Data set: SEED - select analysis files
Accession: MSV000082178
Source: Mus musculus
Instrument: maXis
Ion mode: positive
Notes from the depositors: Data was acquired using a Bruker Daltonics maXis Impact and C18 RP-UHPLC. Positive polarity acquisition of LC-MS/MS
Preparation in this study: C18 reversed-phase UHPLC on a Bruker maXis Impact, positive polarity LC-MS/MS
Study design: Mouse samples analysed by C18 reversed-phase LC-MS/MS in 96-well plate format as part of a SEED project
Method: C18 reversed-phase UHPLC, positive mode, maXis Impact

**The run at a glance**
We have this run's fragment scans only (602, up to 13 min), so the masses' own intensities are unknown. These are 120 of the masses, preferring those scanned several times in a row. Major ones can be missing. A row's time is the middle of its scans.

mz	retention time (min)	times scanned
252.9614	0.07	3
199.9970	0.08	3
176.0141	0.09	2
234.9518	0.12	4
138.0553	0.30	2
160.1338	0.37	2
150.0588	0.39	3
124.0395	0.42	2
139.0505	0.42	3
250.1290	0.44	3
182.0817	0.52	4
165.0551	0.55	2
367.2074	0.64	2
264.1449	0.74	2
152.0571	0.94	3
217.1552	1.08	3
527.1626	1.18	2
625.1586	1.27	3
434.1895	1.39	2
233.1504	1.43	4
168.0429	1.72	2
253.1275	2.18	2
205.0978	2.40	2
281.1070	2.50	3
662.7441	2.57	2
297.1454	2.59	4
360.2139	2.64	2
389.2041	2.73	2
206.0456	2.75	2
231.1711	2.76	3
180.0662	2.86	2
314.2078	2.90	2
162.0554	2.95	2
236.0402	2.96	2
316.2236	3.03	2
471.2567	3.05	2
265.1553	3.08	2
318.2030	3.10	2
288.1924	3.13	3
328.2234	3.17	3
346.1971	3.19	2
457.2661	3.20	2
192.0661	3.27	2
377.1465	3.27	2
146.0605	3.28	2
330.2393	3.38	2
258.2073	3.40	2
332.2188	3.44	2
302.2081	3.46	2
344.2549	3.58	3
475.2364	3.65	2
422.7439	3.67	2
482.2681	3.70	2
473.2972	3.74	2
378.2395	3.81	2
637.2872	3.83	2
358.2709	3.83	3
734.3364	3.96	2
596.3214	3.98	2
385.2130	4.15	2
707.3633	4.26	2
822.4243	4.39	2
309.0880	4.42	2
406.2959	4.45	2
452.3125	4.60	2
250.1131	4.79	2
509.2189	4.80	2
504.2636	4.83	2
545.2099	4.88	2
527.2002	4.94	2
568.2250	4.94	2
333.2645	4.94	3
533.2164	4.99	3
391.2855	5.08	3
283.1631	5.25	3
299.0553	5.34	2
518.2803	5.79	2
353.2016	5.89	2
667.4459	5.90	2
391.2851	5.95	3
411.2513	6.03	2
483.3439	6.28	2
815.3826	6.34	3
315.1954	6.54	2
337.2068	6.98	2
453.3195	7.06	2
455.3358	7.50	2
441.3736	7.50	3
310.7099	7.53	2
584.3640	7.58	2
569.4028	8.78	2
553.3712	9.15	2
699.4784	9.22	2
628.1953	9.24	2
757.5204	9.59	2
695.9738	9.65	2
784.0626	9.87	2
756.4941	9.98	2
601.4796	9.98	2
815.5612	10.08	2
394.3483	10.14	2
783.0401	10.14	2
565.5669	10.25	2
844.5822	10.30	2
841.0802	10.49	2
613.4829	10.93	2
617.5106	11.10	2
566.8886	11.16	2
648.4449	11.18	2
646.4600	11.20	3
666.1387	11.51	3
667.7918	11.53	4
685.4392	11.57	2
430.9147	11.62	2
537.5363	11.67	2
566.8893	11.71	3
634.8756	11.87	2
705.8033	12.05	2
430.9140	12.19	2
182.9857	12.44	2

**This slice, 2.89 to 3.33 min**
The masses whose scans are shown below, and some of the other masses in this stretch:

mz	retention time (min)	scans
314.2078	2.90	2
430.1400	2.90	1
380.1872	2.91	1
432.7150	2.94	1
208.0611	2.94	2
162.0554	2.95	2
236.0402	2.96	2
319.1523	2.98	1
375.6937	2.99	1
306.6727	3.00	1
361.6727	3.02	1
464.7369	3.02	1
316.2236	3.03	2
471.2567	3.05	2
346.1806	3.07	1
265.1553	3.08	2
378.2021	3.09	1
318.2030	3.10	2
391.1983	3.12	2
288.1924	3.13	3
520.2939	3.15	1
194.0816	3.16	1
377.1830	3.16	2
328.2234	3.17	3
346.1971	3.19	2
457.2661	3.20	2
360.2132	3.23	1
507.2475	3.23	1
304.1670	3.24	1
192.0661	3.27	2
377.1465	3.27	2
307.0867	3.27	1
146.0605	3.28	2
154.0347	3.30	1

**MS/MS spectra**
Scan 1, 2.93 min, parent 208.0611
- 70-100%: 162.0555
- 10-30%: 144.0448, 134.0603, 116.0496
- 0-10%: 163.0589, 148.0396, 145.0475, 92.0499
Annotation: The ion is C10H10NO4+. Confidence 1.00. Class: Indoles and derivatives.
Fragment ions:
  116.0496 = C8H6N+ (loss of C2H4O4)
  134.0603 = C8H8NO+ (loss of C2H2O3)
  144.0448 = C9H6NO+ (loss of CH2O2 + H2O)
  148.0396 = C8H6NO2+ (loss of C2H4O2)
  162.0555 = C9H8NO2+ (loss of CH2O2)

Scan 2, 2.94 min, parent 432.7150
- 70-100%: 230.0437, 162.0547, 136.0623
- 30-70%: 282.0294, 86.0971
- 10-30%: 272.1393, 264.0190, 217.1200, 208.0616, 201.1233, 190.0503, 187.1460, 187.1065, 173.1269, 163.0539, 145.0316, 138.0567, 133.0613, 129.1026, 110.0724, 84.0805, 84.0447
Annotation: Small ions: 136.0623 C5H6N5+, 129.1026 C6H13N2O+, 86.0971 C5H12N+, 84.0805 C5H10N+, 84.0447 C4H6NO+.

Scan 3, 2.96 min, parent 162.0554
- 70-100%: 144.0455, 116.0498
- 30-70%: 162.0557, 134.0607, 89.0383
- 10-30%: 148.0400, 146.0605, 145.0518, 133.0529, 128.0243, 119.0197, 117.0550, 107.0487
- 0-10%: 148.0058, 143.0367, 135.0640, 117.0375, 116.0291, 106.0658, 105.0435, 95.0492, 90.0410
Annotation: The ion is C9H8NO2+. Confidence 1.00. Class: Quinolines and derivatives.
Fragment ions:
  89.0383 = C7H5+ (loss of C2H3NO2)
  95.0492 = C6H7O+ (loss of C3HNO)
  106.0658 = C7H8N+ (loss of C2O2)
  107.0487 = C7H7O+ (loss of C2HNO)
  116.0498 = C8H6N+ (loss of CH2O2)
  133.0529 = C8H7NO+•
  134.0607 = C8H8NO+ (loss of CO)
  144.0455 = C9H6NO+ (loss of H2O)
  148.0400 = C8H6NO2+ (loss of CH2)
  162.0557 = C9H8NO2+ precursor

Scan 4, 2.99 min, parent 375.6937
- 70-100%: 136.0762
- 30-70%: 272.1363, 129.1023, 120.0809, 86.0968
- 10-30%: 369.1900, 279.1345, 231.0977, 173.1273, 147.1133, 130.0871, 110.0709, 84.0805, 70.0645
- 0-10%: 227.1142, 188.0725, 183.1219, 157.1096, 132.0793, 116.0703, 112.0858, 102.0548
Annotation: Small ions: 147.1133 C6H15N2O2+, 136.0762 C8H10NO+, 130.0871 C6H12NO2+, 120.0809 C8H10N+, 116.0703 C5H10NO2+, 102.0548 C4H8NO2+, 86.0968 C5H12N+, 84.0805 C5H10N+.

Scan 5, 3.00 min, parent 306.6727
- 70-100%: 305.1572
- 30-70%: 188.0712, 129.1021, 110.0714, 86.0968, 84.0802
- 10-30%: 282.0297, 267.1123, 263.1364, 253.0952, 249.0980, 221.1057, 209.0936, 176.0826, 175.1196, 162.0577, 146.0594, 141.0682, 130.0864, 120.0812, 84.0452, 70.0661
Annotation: Small ions: 86.0968 C5H12N+, 84.0452 C4H6NO+.

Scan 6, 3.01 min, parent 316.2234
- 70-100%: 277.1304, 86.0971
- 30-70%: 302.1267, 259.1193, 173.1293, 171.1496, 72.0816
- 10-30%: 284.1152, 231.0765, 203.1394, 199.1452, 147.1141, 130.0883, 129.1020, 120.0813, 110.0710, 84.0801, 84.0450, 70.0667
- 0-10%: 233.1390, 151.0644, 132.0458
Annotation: Likely formula C15H29N3O4 ([M+H]+, ion C15H30N3O4+). Confidence 0.84.
Fragment ions:
  72.0816 = C4H10N+
  84.0450 = C4H6NO+
  84.0801 = C5H10N+
  86.0971 = C5H12N+
  110.0710 = C5H8N3+
  120.0813 = C8H10N+
  129.1020 = C6H13N2O+
  147.1141 = C6H15N2O2+
  171.1496 = C9H19N2O+
  173.1293 = C8H17N2O2+
  199.1452 = C10H19N2O2+
  203.1394 = C9H19N2O3+

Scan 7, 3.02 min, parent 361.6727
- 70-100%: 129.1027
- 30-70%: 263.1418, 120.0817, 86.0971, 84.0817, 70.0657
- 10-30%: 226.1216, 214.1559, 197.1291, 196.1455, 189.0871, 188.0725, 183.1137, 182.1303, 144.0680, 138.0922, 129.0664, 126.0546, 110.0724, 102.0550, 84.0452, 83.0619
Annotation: Small ions: 138.0922 C8H12NO+, 129.1027 C6H13N2O+, 129.0664 C5H9N2O2+, 120.0817 C8H10N+, 102.0550 C4H8NO2+, 86.0971 C5H12N+, 84.0452 C4H6NO+, 70.0657 C4H8N+.

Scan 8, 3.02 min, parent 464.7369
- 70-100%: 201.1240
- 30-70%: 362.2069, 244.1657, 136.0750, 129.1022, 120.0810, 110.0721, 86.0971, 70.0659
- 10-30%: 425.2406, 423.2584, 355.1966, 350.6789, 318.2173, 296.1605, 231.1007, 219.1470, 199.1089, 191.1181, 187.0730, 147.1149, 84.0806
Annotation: Small ions: 120.0810 C8H10N+, 86.0971 C5H12N+, 84.0806 C5H10N+, 70.0659 C4H8N+.

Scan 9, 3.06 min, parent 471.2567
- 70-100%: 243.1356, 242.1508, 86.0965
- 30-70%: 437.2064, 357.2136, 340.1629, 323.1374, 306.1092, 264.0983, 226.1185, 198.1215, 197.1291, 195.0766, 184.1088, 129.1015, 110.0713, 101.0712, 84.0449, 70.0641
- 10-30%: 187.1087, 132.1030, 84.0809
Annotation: Likely formula C20H34N6O7 ([M+H]+, ion C20H35N6O7+). Confidence 0.83.
Structure candidates for C20H34N6O7 [M+H]+, most likely first:
  0.12 CC(C)CC(NC(=O)C(CCC(N)=O)NC(=O)C1CCCN1C(=O)C(N)CC(N)=O)C(=O)O (in silico)
  0.07 CCC(C)C(NC(=O)C(CCC(N)=O)NC(=O)C1CCCN1C(=O)C(N)CC(N)=O)C(=O)O (in silico)
  0.81 not listed
Fragment ions:
  84.0449 = C4H6NO+
  84.0809 = C5H10N+
  86.0965 = C5H12N+
  101.0712 = C4H9N2O+
  110.0713 = C5H8N3+
  132.1030 = C6H14NO2+
  184.1088 = C8H14N3O2+
  187.1087 = C8H15N2O3+
  195.0766 = C9H11N2O3+
  197.1291 = C10H17N2O2+
  226.1185 = C10H16N3O3+
  242.1508 = C11H20N3O3+
  264.0983 = C12H14N3O4+
  340.1629 = C14H22N5O5+
  357.2136 = C16H29N4O5+

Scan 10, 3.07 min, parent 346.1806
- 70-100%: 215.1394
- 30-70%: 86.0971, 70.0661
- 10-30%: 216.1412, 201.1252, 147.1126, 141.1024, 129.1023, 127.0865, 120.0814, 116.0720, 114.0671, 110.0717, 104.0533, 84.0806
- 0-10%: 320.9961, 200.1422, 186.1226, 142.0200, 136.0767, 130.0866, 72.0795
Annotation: Small ions: 147.1126 C6H15N2O2+, 141.1024 C7H13N2O+, 136.0767 C8H10NO+, 130.0866 C6H12NO2+, 120.0814 C8H10N+, 110.0717 C5H8N3+, 86.0971 C5H12N+, 84.0806 C5H10N+.

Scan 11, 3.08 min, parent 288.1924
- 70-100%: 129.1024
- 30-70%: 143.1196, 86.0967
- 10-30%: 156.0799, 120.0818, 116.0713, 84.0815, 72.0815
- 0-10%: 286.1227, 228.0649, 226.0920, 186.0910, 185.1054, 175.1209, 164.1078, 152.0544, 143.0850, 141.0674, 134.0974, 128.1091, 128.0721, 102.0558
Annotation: Ion formula probably C13H26N3O4+. Confidence 0.53. Class: Carboxylic acids and derivatives.
Structure candidates for C13H25N3O4 [M+H]+, most likely first:
  0.16 Gly-Ile-Val, CCC(C)C(NC(=O)CN)C(=O)NC(C(=O)O)C(C)C
  0.07 Gly-Val-Leu, CC(C)CC(NC(=O)C(NC(=O)CN)C(C)C)C(=O)O
  0.06 Gly-Val-Ile, CCC(C)C(NC(=O)C(NC(=O)CN)C(C)C)C(=O)O
  0.04 Gly-Leu-Val, CC(C)CC(NC(=O)CN)C(=O)NC(C(=O)O)C(C)C
  0.67 not listed
Fragment ions:
  72.0815 = C4H10N+
  84.0815 = C5H10N+
  86.0967 = C5H12N+
  102.0558 = C4H8NO2+
  116.0713 = C5H10NO2+
  120.0818 = C8H10N+
  129.1024 = C6H13N2O+
  134.0974 = C9H12N+
  164.1078 = C10H14NO+

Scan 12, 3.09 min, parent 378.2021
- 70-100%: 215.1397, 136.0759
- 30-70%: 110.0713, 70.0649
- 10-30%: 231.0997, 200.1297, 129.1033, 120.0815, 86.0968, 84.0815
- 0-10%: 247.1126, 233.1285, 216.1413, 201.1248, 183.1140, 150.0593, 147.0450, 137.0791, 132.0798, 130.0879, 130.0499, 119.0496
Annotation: [M+H]+ of C19H27N3O5; probably Tyr-Pro-Val, CC(C)C(NC(=O)C1CCCN1C(=O)C(N)Cc1ccc(O)cc1)C(=O)O or a near isomer. Confidence 0.73.
Fragment ions:
  70.0649 = C4H8N+
  84.0815 = C5H10N+
  86.0968 = C5H12N+
  110.0713 = C5H8N3+
  119.0496 = C8H7O+
  120.0815 = C8H10N+
  129.1033 = C6H13N2O+
  130.0499 = C5H8NO3+
  136.0759 = C8H10NO+
  147.0450 = C9H7O2+
  183.1140 = C9H15N2O2+
  200.1297 = C10H18NO3+
  201.1248 = C9H17N2O3+
  215.1397 = C10H19N2O3+
  233.1285 = C13H17N2O2+
  247.1126 = C18H15O+

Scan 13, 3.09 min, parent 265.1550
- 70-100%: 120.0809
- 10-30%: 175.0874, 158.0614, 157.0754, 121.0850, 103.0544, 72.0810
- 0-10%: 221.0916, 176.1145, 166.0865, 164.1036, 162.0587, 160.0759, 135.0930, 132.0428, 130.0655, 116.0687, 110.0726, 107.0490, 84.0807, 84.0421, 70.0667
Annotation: Likely formula C14H20N2O3 ([M+H]+, ion C14H21N2O3+). Confidence 0.96. Class: Carboxylic acids and derivatives.
Structure candidates for C14H20N2O3 [M+H]+, most likely first:
  0.15 Phenylalanylvaline, CC(C)C(NC(=O)C(N)Cc1ccccc1)C(=O)O
  0.04 Valylphenylalanine, CC(C)C(N)C(=O)NC(Cc1ccccc1)C(=O)O
  0.81 not listed
Fragment ions:
  72.0810 = C4H10N+
  84.0807 = C5H10N+
  103.0544 = C8H7+
  120.0809 = C8H10N+
  130.0655 = C9H8N+
  135.0930 = C8H11N2+
  166.0865 = C9H12NO2+ (loss of C5H9NO)
  175.0874 = C10H11N2O+ (loss of C4H10O2)

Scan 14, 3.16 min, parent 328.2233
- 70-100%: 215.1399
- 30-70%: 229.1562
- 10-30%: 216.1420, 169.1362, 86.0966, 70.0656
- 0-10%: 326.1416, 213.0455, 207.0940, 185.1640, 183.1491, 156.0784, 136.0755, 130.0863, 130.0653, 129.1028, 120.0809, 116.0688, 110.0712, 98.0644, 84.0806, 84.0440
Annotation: Tentatively CCC(C)C(NC(=O)C1CCCN1C(=O)C(N)C(C)C)C(=O)O or a related isomer (C16H29N3O4, [M+H]+). Confidence 0.52.
Structure candidates for C16H29N3O4 [M+H]+, most likely first:
  0.32 CCC(C)C(NC(=O)C1CCCN1C(=O)C(N)C(C)C)C(=O)O
  0.21 Diprotin B, CC(C)CC(NC(=O)C1CCCN1C(=O)C(N)C(C)C)C(=O)O
  0.04 Ile-Pro-Val, CCC(C)C(N)C(=O)N1CCCC1C(=O)NC(C(=O)O)C(C)C
  0.43 not listed
Fragment ions:
  70.0656 = C4H8N+
  84.0440 = C4H6NO+
  84.0806 = C5H10N+
  86.0966 = C5H12N+
  110.0712 = C5H8N3+
  120.0809 = C8H10N+
  129.1028 = C6H13N2O+
  130.0653 = C9H8N+
  130.0863 = C6H12NO2+
  183.1491 = C10H19N2O+
  215.1399 = C10H19N2O3+
  229.1562 = C11H21N2O3+ (loss of C5H9NO)

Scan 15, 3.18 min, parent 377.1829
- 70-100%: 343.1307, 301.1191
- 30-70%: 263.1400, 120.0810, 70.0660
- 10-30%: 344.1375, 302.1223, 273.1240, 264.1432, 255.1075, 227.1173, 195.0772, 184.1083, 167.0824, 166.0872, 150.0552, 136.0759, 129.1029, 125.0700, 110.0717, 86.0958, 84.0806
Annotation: Tentatively Asn-Pro-Phe, NC(=O)CC(N)C(=O)N1CCCC1C(=O)NC(Cc1ccccc1)C(=O)O or a related isomer (C18H24N4O5, [M+H]+). Confidence 0.67.
Fragment ions:
  70.0660 = C4H8N+
  84.0806 = C5H10N+
  86.0958 = C5H12N+
  110.0717 = C5H8N3+
  120.0810 = C8H10N+
  129.1029 = C6H13N2O+
  136.0759 = C8H10NO+
  150.0552 = C8H8NO2+
  166.0872 = C9H12NO2+
  167.0824 = C8H11N2O2+
  184.1083 = C8H14N3O2+
  195.0772 = C9H11N2O3+
  263.1400 = C14H19N2O3+
  273.1240 = C15H17N2O3+
  301.1191 = C16H17N2O4+ (loss of C2H8N2O)
  344.1375 = C18H20N2O5+•

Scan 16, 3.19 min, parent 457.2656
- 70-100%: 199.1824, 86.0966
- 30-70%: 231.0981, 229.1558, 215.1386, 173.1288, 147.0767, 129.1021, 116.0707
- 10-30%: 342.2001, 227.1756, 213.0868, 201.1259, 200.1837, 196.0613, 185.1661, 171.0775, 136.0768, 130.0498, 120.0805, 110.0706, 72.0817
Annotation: Likely formula C21H36N4O7 ([M+H]+, ion C21H37N4O7+). Confidence 0.94.
Fragment ions:
  72.0817 = C4H10N+
  86.0966 = C5H12N+
  110.0706 = C5H8N3+
  116.0707 = C5H10NO2+
  120.0805 = C8H10N+
  129.1021 = C6H13N2O+
  130.0498 = C5H8NO3+
  136.0768 = C8H10NO+
  147.0767 = C5H11N2O3+
  171.0775 = C7H11N2O3+
  173.1288 = C8H17N2O2+
  185.1661 = C10H21N2O+
  196.0613 = C9H10NO4+
  201.1259 = C12H15N3+•
  213.0868 = C9H13N2O4+
  227.1756 = C12H23N2O2+
  229.1558 = C11H21N2O3+
  231.0981 = C9H15N2O5+

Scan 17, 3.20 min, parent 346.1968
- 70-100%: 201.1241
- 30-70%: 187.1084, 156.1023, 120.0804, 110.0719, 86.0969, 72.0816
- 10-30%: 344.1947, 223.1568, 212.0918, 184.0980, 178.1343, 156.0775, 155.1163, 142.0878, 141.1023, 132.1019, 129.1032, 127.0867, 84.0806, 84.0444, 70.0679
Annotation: Likely formula C15H27N3O6 ([M+H]+, ion C15H28N3O6+). This scan alone may not settle the call. Confidence 0.84.
Structure candidates for C15H27N3O6 [M+H]+, most likely first:
  0.30 Glu-Val-Val, CC(C)C(NC(=O)C(NC(=O)C(N)CCC(=O)O)C(C)C)C(=O)O
  0.70 not listed
Fragment ions:
  72.0816 = C4H10N+
  84.0444 = C4H6NO+
  84.0806 = C5H10N+
  86.0969 = C5H12N+
  110.0719 = C5H8N3+
  120.0804 = C8H10N+
  127.0867 = C6H11N2O+
  129.1032 = C6H13N2O+
  132.1019 = C6H14NO2+
  141.1023 = C7H13N2O+
  156.0775 = C6H10N3O2+
  156.1023 = C8H14NO2+
  178.1343 = C10H16N3+
  184.0980 = C9H14NO3+
  187.1084 = C8H15N2O3+
  201.1241 = C9H17N2O3+
  212.0918 = C10H14NO4+
  223.1568 = C13H21NO2+•

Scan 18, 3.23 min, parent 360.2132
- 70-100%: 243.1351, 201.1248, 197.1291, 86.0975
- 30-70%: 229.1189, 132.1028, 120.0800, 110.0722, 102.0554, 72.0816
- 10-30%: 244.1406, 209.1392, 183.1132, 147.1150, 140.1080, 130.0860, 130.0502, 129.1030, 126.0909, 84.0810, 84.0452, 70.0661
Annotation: Likely formula C16H29N3O6 ([M+H]+, ion C16H30N3O6+). Confidence 0.97.
Structure candidates for C16H29N3O6 [M+H]+, most likely first:
  0.11 Val-Glu-Leu, CC(C)CC(NC(=O)C(CCC(=O)O)NC(=O)C(N)C(C)C)C(=O)O
  0.06 Glu-Leu-Val, CC(C)CC(NC(=O)C(N)CCC(=O)O)C(=O)NC(C(=O)O)C(C)C
  0.06 Val-Glu-Ile, CCC(C)C(NC(=O)C(CCC(=O)O)NC(=O)C(N)C(C)C)C(=O)O
  0.04 Glu-Val-Leu, CC(C)CC(NC(=O)C(NC(=O)C(N)CCC(=O)O)C(C)C)C(=O)O
  0.03 Glu-Ile-Val, CCC(C)C(NC(=O)C(N)CCC(=O)O)C(=O)NC(C(=O)O)C(C)C
  0.70 not listed
Fragment ions:
  70.0661 = C4H8N+
  72.0816 = C4H10N+
  84.0452 = C4H6NO+
  84.0810 = C5H10N+
  86.0975 = C5H12N+
  102.0554 = C4H8NO2+
  110.0722 = C5H8N3+
  126.0909 = C7H12NO+
  129.1030 = C6H13N2O+
  130.0502 = C5H8NO3+
  130.0860 = C6H12NO2+
  132.1028 = C6H14NO2+
  140.1080 = C8H14NO+
  183.1132 = C9H15N2O2+
  197.1291 = C10H17N2O2+
  201.1248 = C9H17N2O3+
  209.1392 = C9H21O5+
  229.1189 = C10H17N2O4+
  243.1351 = C11H19N2O4+

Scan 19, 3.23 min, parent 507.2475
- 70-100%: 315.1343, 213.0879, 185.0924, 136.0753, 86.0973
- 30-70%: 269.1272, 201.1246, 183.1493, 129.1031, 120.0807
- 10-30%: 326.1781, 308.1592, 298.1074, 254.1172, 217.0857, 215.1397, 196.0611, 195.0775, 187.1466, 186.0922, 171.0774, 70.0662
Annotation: Ion formula probably C24H35N4O8+. The call may need more than this one scan. Confidence 0.58.
Structure candidates for C24H34N4O8 [M+H]+, most likely first:
  0.11 CC(C)C(NC(=O)C1CCCN1C(=O)C(N)Cc1ccc(O)cc1)C(=O)NC(CCC(=O)O)C(=O)O (in silico)
  0.89 not listed
Fragment ions:
  70.0662 = C4H8N+
  86.0973 = C5H12N+
  120.0807 = C8H10N+
  129.1031 = C6H13N2O+
  136.0753 = C8H10NO+
  171.0774 = C7H11N2O3+
  183.1493 = C10H19N2O+
  185.0924 = C8H13N2O3+
  186.0922 = C12H12NO+
  195.0775 = C9H11N2O3+
  196.0611 = C9H10NO4+
  201.1246 = C9H17N2O3+
  213.0879 = C9H13N2O4+
  215.1397 = C10H19N2O3+
  217.0857 = C13H13O3+
  254.1172 = C14H14N4O+•
  269.1272 = C13H19NO5+•
  298.1074 = C17H16NO4+
  315.1343 = C17H19N2O4+
  326.1781 = C23H22N2+•

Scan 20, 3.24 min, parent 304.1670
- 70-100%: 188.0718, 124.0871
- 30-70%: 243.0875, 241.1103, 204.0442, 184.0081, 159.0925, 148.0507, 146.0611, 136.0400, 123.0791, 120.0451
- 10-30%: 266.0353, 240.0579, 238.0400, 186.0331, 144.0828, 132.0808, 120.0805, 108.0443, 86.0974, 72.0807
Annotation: Tentatively Val-trp, CC(C)C(N)C(=O)NC(Cc1c[nH]c2ccccc12)C(=O)O or a related isomer (C16H21N3O3, [M+H]+). Confidence 0.64. Class: Carboxylic acids and derivatives.
Structure candidates for C16H21N3O3 [M+H]+, most likely first:
  0.26 Val-trp, CC(C)C(N)C(=O)NC(Cc1c[nH]c2ccccc12)C(=O)O
  0.05 2-(2-aminopentanoylamino)-3-(1H-indol-3-yl)propanoic acid, CCCC(N)C(=O)NC(Cc1c[nH]c2ccccc12)C(=O)O
  0.04 tryptophylvaline, CC(C)C(NC(=O)C(N)Cc1c[nH]c2ccccc12)C(=O)O
  0.65 not listed
Fragment ions:
  72.0807 = C4H10N+
  86.0974 = C5H12N+
  108.0443 = C6H6NO+
  120.0451 = C7H6NO+
  120.0805 = C8H10N+
  123.0791 = C6H9N3+•
  124.0871 = C6H10N3+
  132.0808 = C9H10N+
  136.0400 = C7H6NO2+
  146.0611 = C9H8NO+
  148.0507 = C7H6N3O+
  159.0925 = C10H11N2+
  188.0718 = C11H10NO2+
  241.1103 = C15H15NO2+•

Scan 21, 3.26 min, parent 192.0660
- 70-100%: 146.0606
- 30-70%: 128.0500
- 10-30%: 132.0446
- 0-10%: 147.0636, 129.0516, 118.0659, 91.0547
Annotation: [M+H]+ of (2-oxo-2,3-dihydro-1H-indol-3-yl)acetic acid (C10H9NO3); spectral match. O=C(O)CC1C(O)=Nc2ccccc21 Alternative with the same formula: 2-oxo-1,2,3,4-tetrahydroquinoline-4-carboxylic acid (O=C1CC(C(=O)O)c2ccccc2N1). Compound class: Organoheterocyclic compounds > Indoles and derivatives.
Fragment ions:
  91.0547 = C7H7+
  118.0659 = C8H8N+ (loss of C2H2O3)
  128.0500 = C9H6N+ (loss of CH2O2 + H2O)
  132.0446 = C8H6NO+ (loss of C2H4O2)
  146.0606 = C9H8NO+ (loss of CH2O2)

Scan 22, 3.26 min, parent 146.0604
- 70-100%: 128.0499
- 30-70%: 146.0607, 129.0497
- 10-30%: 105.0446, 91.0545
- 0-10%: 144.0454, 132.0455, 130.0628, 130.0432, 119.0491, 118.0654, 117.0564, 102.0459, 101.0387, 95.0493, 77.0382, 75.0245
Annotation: The ion is C9H8NO+. Confidence 1.00. Class: Isoquinolines and derivatives. May be an in-source fragment.
Fragment ions:
  91.0545 = C7H7+ (loss of C2HNO)
  118.0654 = C8H8N+ (loss of CO)
  128.0499 = C9H6N+ (loss of H2O)
  132.0455 = C8H6NO+ (loss of CH2)
  146.0607 = C9H8NO+ precursor

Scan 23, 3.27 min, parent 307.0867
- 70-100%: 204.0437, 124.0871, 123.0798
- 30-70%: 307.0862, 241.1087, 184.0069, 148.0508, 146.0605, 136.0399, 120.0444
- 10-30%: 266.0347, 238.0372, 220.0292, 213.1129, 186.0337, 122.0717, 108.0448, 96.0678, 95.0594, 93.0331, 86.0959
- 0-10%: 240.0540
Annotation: Likely Cc1cc(C)nc(NS(=O)(=O)c2ccc(NC=O)cc2)n1 (C13H14N4O3S, [M+H]+). Confidence 0.70.
Structure candidates for C13H14N4O3S [M+H]+, most likely first:
  0.70 Cc1cc(C)nc(NS(=O)(=O)c2ccc(NC=O)cc2)n1
  0.30 not listed
Fragment ions:
  93.0331 = C6H5O+
  108.0448 = C6H6NO+
  120.0444 = C7H6NO+ (*c1ccc(NC=O)cc1)
  122.0717 = C6H8N3+ (*Nc1nc(C)cc(C)n1)
  123.0798 = C6H9N3+•
  124.0871 = C6H10N3+ (*Nc1nc(C)cc(C)n1)
  136.0399 = C7H6NO2+
  146.0605 = C9H8NO+
  148.0508 = C7H6N3O+
  184.0069 = C7H6NO3S+ (*S(=O)(=O)c1ccc(NC=O)cc1)
  186.0337 = C6H8N3O2S+ (*S(=O)(=O)Nc1nc(C)cc(C)n1)
  241.1087 = C13H13N4O+ (loss of H2O2S)
  307.0862 = C13H15N4O3S+ precursor

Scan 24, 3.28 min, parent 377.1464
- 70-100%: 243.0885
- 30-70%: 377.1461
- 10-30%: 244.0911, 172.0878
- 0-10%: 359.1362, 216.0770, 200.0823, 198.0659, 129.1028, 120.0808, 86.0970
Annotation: Tentative: Riboflavin (C17H20N4O6, [M+H]+), Cc1cc2nc3c(=O)[nH]c(=O)nc-3n(CC(O)C(O)C(O)CO)c2cc1C, or a close isomer.
Fragment ions:
  172.0878 = C10H10N3+
  198.0659 = C11H8N3O+
  200.0823 = C11H10N3O+
  243.0885 = C12H11N4O2+
  359.1362 = C17H19N4O5+ (loss of H2O)
  377.1461 = C17H21N4O6+ precursor

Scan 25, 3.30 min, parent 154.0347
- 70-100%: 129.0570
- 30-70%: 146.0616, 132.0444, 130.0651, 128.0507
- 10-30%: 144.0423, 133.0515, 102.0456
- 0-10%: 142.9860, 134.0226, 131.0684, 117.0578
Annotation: Unknown.

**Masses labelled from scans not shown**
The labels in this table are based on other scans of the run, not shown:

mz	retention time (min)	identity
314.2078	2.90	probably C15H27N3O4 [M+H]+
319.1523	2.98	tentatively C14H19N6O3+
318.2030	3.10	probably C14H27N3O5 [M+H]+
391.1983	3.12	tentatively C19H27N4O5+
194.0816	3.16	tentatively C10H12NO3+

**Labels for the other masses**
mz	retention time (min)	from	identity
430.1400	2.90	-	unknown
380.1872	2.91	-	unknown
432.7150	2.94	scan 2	unknown
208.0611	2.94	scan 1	C10H10NO4+
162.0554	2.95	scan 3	C9H8NO2+
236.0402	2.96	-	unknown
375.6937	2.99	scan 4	unknown
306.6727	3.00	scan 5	unknown
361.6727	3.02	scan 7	unknown
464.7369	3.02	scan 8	unknown
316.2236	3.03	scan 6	probably C15H29N3O4 [M+H]+
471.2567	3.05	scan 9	probably C20H34N6O7 [M+H]+
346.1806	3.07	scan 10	unknown
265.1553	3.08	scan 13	probably C14H20N2O3 [M+H]+
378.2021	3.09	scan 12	likely Tyr-Pro-Val or an isomer, C19H27N3O5 [M+H]+
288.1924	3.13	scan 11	tentatively C13H26N3O4+
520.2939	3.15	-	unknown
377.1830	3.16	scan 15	tentatively Asn-Pro-Phe or an isomer, C18H24N4O5 [M+H]+
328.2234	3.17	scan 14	tentatively CCC(C)C(NC(=O)C1CCCN1C(=O)C(N)C(C)C)C(=O)O or an isomer, C16H29N3O4 [M+H]+
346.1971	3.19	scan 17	probably C15H27N3O6 [M+H]+
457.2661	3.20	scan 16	probably C21H36N4O7 [M+H]+
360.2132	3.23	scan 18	probably C16H29N3O6 [M+H]+
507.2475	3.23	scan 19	tentatively C24H35N4O8+
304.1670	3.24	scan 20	tentatively Val-trp or an isomer, C16H21N3O3 [M+H]+
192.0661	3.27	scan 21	putatively (2-oxo-2,3-dihydro-1H-indol-3-yl)acetic acid or an isomer, C10H9NO3 [M+H]+
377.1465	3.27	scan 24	tentatively Riboflavin or an isomer, C17H20N4O6 [M+H]+
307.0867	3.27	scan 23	likely Cc1cc(C)nc(NS(=O)(=O)c2ccc(NC=O)cc2)n1, C13H14N4O3S [M+H]+
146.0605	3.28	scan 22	C9H8NO+
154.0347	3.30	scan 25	unknown